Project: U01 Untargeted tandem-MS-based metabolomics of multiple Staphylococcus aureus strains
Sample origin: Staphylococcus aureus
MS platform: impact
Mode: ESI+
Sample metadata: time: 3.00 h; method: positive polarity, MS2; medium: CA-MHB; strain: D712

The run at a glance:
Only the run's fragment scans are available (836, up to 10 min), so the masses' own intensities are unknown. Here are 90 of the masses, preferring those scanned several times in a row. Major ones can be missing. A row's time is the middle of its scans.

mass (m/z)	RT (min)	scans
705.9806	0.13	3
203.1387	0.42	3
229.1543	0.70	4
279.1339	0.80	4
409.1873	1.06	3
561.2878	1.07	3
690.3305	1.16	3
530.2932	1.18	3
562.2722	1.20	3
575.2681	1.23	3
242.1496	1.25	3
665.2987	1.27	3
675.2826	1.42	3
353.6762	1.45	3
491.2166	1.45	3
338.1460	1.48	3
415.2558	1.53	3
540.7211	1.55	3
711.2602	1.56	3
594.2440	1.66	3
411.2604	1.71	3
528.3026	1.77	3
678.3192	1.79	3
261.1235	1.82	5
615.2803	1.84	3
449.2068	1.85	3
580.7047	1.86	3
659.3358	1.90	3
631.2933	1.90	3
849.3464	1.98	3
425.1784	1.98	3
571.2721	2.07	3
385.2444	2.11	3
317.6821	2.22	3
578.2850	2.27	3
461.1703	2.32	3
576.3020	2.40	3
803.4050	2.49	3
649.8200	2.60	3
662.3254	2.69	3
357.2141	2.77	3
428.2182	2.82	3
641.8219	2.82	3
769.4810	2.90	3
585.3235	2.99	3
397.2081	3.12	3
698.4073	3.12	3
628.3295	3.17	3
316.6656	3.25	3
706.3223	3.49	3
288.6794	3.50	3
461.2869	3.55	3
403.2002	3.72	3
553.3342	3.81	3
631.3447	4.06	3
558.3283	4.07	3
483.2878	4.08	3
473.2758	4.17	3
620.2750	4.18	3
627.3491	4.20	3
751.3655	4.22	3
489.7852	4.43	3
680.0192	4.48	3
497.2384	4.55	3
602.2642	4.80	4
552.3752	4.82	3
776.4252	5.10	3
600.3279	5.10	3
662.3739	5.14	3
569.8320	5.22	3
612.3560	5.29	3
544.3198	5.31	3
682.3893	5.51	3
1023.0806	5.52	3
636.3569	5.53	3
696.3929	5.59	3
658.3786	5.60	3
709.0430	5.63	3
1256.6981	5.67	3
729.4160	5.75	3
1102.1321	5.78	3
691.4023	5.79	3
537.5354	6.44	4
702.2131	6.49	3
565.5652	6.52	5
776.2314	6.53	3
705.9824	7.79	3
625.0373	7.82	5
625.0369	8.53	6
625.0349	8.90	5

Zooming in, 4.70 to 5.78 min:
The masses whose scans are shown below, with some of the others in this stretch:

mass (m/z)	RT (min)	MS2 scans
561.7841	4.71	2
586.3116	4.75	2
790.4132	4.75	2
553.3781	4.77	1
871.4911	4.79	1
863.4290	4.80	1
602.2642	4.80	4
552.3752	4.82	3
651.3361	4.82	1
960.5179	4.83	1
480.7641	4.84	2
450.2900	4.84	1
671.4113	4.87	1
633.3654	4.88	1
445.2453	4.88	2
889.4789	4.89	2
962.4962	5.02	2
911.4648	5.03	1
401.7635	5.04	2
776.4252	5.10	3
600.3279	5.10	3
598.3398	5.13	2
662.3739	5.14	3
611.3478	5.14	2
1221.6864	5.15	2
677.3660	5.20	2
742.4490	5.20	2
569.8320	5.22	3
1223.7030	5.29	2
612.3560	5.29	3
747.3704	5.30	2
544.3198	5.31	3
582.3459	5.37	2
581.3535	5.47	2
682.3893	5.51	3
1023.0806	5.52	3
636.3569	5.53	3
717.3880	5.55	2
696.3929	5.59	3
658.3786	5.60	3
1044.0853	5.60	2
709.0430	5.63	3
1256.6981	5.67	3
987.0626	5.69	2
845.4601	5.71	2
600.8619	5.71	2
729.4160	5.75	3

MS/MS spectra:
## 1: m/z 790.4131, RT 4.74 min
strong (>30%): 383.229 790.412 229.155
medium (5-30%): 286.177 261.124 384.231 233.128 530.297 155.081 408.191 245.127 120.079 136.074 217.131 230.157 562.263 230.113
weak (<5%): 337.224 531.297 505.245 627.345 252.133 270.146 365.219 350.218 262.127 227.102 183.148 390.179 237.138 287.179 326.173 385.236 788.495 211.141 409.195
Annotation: Likely CCC(C)C(NC(=O)C1CCCN1C(=O)CNC(=O)C1CCCN1C(=O)C(Cc1ccccc1)NC(=O)C1CCCN1C(=O)C(N)Cc1ccc(O)cc1)C(=O)O or a close isomer (C41H55N7O9, [M+H]+). Confidence 0.72.
Fragment ions: 136.074 C8H10NO+; 155.081 C7H11N2O2+; 229.155 C11H21N2O3+; 233.128 C13H17N2O2+; 245.127 C14H17N2O2+; 252.133 C12H18N3O3+; 790.412 C41H56N7O9+ (precursor)

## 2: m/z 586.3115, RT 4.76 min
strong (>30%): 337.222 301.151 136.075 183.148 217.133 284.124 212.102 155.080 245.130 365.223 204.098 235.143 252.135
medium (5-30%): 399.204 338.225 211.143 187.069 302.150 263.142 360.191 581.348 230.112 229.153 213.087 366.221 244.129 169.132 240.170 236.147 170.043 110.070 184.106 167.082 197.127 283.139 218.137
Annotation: Ion formula probably C26H44N5O10+. This spectrum alone may not be enough to confirm it. Confidence 0.57.
Fragment ions: 110.070 C5H8N3+; 136.075 C8H10NO+; 155.080 C7H11N2O2+; 167.082 C8H11N2O2+; 169.132 C9H17N2O+; 170.043 C7H8NO4+; 183.148 C10H19N2O+; 184.106 C8H14N3O2+; 197.127 C10H17N2O2+; 204.098 C7H14N3O4+; 211.143 C11H19N2O2+; 212.102 C9H14N3O3+; 213.087 C9H13N2O4+; 217.133 C13H17N2O+; 229.153 C11H21N2O3+; 230.112 C9H16N3O4+; 235.143 C13H19N2O2+; 240.170 C12H22N3O2+; 244.129 C10H18N3O4+; 245.130 C19H17+; 263.142 C19H19O+; 284.124 C12H18N3O5+; 360.191 C19H26N3O4+; 365.223 C23H29N2O2+; 366.221 C15H32N3O7+; 399.204 C14H31N4O9+ (loss of C12H13NO)

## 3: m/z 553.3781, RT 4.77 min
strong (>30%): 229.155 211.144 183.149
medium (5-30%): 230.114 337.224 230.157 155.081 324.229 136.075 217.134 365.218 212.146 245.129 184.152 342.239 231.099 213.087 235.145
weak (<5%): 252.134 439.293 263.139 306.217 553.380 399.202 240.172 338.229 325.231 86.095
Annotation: C28H50N5O6+; most likely C28H49N5O6 as [M+H]+. No structure assigned. What was isolated is the M+1 isotope of that ion. Confidence 0.84.

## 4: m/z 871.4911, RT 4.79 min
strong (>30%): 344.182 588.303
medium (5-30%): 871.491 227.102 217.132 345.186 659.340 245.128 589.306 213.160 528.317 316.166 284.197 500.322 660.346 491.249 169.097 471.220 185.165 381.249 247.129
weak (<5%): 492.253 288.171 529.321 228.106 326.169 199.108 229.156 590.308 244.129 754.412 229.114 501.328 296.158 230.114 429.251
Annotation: C43H67N8O11+; most likely C43H66N8O11 as [M+H]+. No structure assigned. Confidence 0.76.
Fragment ions: 169.097 C8H13N2O2+; 185.165 C10H21N2O+; 213.160 C11H21N2O2+; 217.132 C13H17N2O+; 871.491 C43H67N8O11+ (precursor)

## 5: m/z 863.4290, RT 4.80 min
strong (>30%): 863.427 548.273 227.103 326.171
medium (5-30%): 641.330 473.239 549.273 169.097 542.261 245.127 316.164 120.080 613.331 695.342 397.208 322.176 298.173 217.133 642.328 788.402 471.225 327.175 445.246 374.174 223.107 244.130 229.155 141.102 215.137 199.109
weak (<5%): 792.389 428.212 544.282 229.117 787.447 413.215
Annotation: C43H59N8O11+; most likely C43H58N8O11 as [M+H]+. No structure assigned. Confidence 0.77.
Fragment ions: 120.080 C8H10N+; 141.102 C7H13N2O+; 169.097 C8H13N2O2+; 217.133 C13H17N2O+; 223.107 C11H15N2O3+; 229.155 C11H21N2O3+; 245.127 C14H17N2O2+; 316.164 C17H22N3O3+; 792.389 C40H54N7O10+ (loss of C3H5NO); 863.427 C43H59N8O11+ (precursor)

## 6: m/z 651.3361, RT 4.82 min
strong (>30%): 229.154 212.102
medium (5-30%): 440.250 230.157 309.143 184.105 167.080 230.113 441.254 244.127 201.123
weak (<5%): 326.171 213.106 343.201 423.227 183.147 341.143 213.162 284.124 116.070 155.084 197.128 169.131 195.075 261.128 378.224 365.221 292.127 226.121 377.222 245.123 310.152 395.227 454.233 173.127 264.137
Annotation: C30H47N6O10+; most likely C30H46N6O10 as [M+H]+. No structure assigned. A better scan would help confirm this. Confidence 0.88.
Fragment ions: 167.080 C8H11N2O2+; 201.123 C9H17N2O3+; 212.102 C9H14N3O3+; 229.154 C11H21N2O3+; 230.113 C9H16N3O4+; 343.201 C20H27N2O3+; 423.227 C25H31N2O4+

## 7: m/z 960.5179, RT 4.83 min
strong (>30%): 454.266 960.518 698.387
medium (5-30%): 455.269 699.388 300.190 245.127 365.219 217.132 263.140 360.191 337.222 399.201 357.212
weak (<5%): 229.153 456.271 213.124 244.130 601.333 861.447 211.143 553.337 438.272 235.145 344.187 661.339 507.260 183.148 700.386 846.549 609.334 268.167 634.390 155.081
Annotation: C49H70N9O11+; most likely C49H69N9O11 as [M+H]+. No structure assigned. Confidence 0.87.
Fragment ions: 217.132 C13H17N2O+; 229.153 C11H21N2O3+; 245.127 C14H17N2O2+; 960.518 C49H70N9O11+ (precursor)

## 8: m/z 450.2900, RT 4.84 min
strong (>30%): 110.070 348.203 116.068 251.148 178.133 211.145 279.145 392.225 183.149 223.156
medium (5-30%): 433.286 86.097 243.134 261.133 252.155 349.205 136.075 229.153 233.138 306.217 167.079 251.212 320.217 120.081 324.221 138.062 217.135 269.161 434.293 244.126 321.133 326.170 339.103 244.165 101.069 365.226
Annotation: Small ions: 120.081 C8H10N+, 86.097 C5H12N+. No confident formula. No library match.

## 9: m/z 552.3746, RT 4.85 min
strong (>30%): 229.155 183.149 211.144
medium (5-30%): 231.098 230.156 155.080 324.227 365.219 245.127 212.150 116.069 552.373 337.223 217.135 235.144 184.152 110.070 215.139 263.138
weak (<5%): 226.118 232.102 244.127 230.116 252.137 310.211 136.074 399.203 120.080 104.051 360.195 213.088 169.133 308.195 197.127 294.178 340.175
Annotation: C28H50N5O6+; most likely C28H49N5O6 as [M+H]+. No structure assigned. Confidence 0.88.
Ranked candidates for C28H49N5O6 [M+H]+: CC(C)CC(N)C(=O)N1CCCC1C(=O)NC(CC(C)C)C(=O)N1CCCC1C(=O)NC(CC(C)C)C(=O)O: 11%; CCC(C)C(N)C(=O)N1CCCC1C(=O)NC(C(=O)N1CCCC1C(=O)NC(C(=O)O)C(C)CC)C(C)CC (in silico): 4%; something else: 85%
Fragment ions: 110.070 C5H8N3+; 120.080 C8H10N+; 155.080 C7H11N2O2+; 169.133 C9H17N2O+; 183.149 C10H19N2O+; 211.144 C11H19N2O2+; 215.139 C10H19N2O3+; 226.118 C10H16N3O3+; 229.155 C11H21N2O3+; 230.116 C14H16NO2+; 231.098 C9H15N2O5+; 235.144 C13H19N2O2+; 244.127 C10H18N3O4+; 245.127 C14H17N2O2+; 252.137 C17H18NO+; 263.138 C14H19N2O3+; 310.211 C16H28N3O3+; 324.227 C17H30N3O3+; 337.223 C17H29N4O3+; 365.219 C18H29N4O4+ (loss of C10H21NO2); 552.373 C28H50N5O6+ (precursor)

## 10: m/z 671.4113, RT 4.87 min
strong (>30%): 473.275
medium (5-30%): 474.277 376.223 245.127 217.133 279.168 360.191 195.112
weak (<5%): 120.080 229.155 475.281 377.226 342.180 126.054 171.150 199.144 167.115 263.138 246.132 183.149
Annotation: Tentatively CC(C)CC(NC(=O)C(Cc1ccccc1)NC(=O)C1CCCN1C(=O)C1CCCN1C(=O)C(NC(=O)C(N)C(C)C)C(C)C)C(=O)O or a related isomer (C35H54N6O7, [M+H]+). Confidence 0.58. Class: Polypeptides.
Fragment ions: 120.080 C8H10N+; 195.112 C10H15N2O2+; 217.133 C13H17N2O+; 229.155 C11H21N2O3+; 245.127 C14H17N2O2+; 279.168 C15H23N2O3+; 473.275 C25H37N4O5+ (loss of C10H18N2O2)

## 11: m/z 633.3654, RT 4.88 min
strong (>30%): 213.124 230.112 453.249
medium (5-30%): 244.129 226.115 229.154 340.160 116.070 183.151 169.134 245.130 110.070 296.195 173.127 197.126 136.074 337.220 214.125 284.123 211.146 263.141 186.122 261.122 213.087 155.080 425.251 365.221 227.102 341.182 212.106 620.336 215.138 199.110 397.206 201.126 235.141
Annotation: Small ions: 169.134 C9H17N2O+, 116.070 C5H10NO2+. No confident formula. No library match.

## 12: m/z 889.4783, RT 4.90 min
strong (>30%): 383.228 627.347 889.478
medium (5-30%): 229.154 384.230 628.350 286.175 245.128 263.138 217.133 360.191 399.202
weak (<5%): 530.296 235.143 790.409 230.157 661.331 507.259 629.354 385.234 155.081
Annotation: Tentatively CCC(C)C(NC(=O)C1CCCN1C(=O)CNC(=O)C1CCCN1C(=O)C(Cc1ccccc1)NC(=O)C1CCCN1C(=O)C(Cc1ccc(O)cc1)NC(=O)C(N)C(C)C)C(=O)O or a related isomer (C46H64N8O10, [M+H]+). Confidence 0.51.
Ranked candidates for C46H64N8O10 [M+H]+: CCC(C)C(NC(=O)C1CCCN1C(=O)CNC(=O)C1CCCN1C(=O)C(Cc1ccccc1)NC(=O)C1CCCN1C(=O)C(Cc1ccc(O)cc1)NC(=O)C(N)C(C)C)C(=O)O: 38%; something else: 62%
Fragment ions: 217.133 C13H17N2O+; 229.154 C11H21N2O3+; 245.128 C14H17N2O2+; 263.138 C14H19N2O3+; 889.478 C46H65N8O10+ (precursor)

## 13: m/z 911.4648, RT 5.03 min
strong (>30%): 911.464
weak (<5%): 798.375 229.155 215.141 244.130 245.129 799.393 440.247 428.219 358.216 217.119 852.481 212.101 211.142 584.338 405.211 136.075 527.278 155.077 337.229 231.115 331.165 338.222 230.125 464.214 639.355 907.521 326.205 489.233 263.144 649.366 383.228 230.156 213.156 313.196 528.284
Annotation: C46H64N8NaO10+; most likely C46H64N8O10 as [M+Na]+. No structure assigned. This ion alone may not settle the call. Confidence 0.86.
Fragment ions: 136.075 C8H10NO+; 212.101 C9H14N3O3+; 338.222 C21H28N3O+; 911.464 C46H64N8NaO10+ (precursor)

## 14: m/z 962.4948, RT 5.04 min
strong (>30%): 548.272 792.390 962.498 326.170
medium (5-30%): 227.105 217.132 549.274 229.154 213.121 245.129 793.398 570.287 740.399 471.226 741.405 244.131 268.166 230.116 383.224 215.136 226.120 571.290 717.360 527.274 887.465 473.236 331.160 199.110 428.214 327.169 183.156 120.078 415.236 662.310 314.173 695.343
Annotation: C48H68N9O12+; most likely C48H67N9O12 as [M+H]+. No structure assigned. Confidence 0.82.
Ranked candidates for C48H67N9O12 [M+H]+: CC(NC(=O)C(N)C(C)C)C(=O)N1CCCC1C(=O)NC(Cc1ccccc1)C(=O)N1CCCC1C(=O)NC(CCC(=O)O)C(=O)NC(C(=O)NC(Cc1ccccc1)C(=O)NCC(=O)O)C(C)C (in silico): 14%; something else: 86%
Fragment ions: 199.110 C14H15O+; 217.132 C13H17N2O+; 227.105 C15H15O2+; 229.154 C11H21N2O3+; 230.116 C14H16NO2+; 887.465 C46H63N8O10+ (loss of C2H5NO2); 962.498 C48H68N9O12+ (precursor)

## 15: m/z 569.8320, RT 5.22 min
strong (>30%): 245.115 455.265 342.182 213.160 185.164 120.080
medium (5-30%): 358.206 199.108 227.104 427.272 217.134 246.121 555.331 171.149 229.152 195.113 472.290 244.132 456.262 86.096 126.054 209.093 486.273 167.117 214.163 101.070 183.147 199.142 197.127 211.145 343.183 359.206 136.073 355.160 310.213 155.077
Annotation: Small ions: 101.070 C4H9N2O+, 86.096 C5H12N+. No confident formula. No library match.

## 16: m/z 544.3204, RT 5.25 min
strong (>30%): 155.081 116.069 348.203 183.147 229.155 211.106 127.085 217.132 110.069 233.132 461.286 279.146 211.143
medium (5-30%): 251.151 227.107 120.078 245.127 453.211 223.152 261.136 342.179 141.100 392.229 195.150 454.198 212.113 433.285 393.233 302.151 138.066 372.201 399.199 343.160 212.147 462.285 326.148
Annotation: Small ions: 116.069 C5H10NO2+. No confident formula. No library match.

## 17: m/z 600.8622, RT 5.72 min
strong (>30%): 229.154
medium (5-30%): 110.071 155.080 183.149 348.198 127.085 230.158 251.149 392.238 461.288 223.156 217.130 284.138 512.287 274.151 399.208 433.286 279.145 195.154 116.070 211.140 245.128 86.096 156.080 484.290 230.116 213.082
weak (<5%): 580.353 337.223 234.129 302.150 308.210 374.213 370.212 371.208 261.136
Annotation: Small ions: 156.080 C11H10N+, 116.070 C5H10NO2+, 86.096 C5H12N+. No confident formula. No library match.

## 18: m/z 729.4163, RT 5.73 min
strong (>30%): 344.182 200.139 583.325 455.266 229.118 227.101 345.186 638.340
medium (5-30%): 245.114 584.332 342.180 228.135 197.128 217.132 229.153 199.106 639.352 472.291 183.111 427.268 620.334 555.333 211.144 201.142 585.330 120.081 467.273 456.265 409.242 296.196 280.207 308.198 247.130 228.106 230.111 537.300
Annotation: Small ions: 120.081 C8H10N+. No confident formula. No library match.

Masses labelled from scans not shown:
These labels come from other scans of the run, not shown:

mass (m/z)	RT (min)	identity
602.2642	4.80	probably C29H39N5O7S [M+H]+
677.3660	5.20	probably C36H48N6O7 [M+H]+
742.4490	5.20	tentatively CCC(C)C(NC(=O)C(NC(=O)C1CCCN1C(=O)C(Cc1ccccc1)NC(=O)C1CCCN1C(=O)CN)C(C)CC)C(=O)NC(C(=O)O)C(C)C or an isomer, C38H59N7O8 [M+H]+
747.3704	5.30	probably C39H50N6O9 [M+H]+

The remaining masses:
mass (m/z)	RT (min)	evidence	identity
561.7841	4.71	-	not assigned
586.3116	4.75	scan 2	tentatively C26H44N5O10+
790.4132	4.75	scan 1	likely CCC(C)C(NC(=O)C1CCCN1C(=O)CNC(=O)C1CCCN1C(=O)C(Cc1ccccc1)NC(=O)C1CCCN1C(=O)C(N)Cc1ccc(O)cc1)C(=O)O or an isomer, C41H55N7O9 [M+H]+
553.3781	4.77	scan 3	perhaps an isotope peak of C28H50N5O6+
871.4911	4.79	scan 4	probably C43H66N8O11 [M+H]+
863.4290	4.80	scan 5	probably C43H58N8O11 [M+H]+
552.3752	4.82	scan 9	probably C28H49N5O6 [M+H]+
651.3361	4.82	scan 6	probably C30H46N6O10 [M+H]+
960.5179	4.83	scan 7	probably C49H69N9O11 [M+H]+
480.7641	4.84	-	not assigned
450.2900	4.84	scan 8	not assigned
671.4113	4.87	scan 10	tentatively CC(C)CC(NC(=O)C(Cc1ccccc1)NC(=O)C1CCCN1C(=O)C1CCCN1C(=O)C(NC(=O)C(N)C(C)C)C(C)C)C(=O)O or an isomer, C35H54N6O7 [M+H]+
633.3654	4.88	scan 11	not assigned
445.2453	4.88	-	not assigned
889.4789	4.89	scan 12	tentatively CCC(C)C(NC(=O)C1CCCN1C(=O)CNC(=O)C1CCCN1C(=O)C(Cc1ccccc1)NC(=O)C1CCCN1C(=O)C(Cc1ccc(O)cc1)NC(=O)C(N)C(C)C)C(=O)O or an isomer, C46H64N8O10 [M+H]+
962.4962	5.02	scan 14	probably C48H67N9O12 [M+H]+
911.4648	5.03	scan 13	probably C46H64N8O10 [M+Na]+
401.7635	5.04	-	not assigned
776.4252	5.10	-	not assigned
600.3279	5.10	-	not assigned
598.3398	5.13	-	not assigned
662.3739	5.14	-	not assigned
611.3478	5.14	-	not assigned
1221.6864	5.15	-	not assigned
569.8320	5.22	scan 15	not assigned
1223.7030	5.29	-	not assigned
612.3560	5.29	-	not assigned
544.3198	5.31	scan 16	not assigned
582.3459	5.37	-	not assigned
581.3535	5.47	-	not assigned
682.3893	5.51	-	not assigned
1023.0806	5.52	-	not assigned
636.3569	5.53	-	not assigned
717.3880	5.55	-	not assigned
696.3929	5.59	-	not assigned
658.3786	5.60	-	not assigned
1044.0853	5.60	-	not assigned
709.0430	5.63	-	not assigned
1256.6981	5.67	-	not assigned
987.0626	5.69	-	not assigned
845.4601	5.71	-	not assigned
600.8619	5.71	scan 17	not assigned
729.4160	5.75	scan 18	not assigned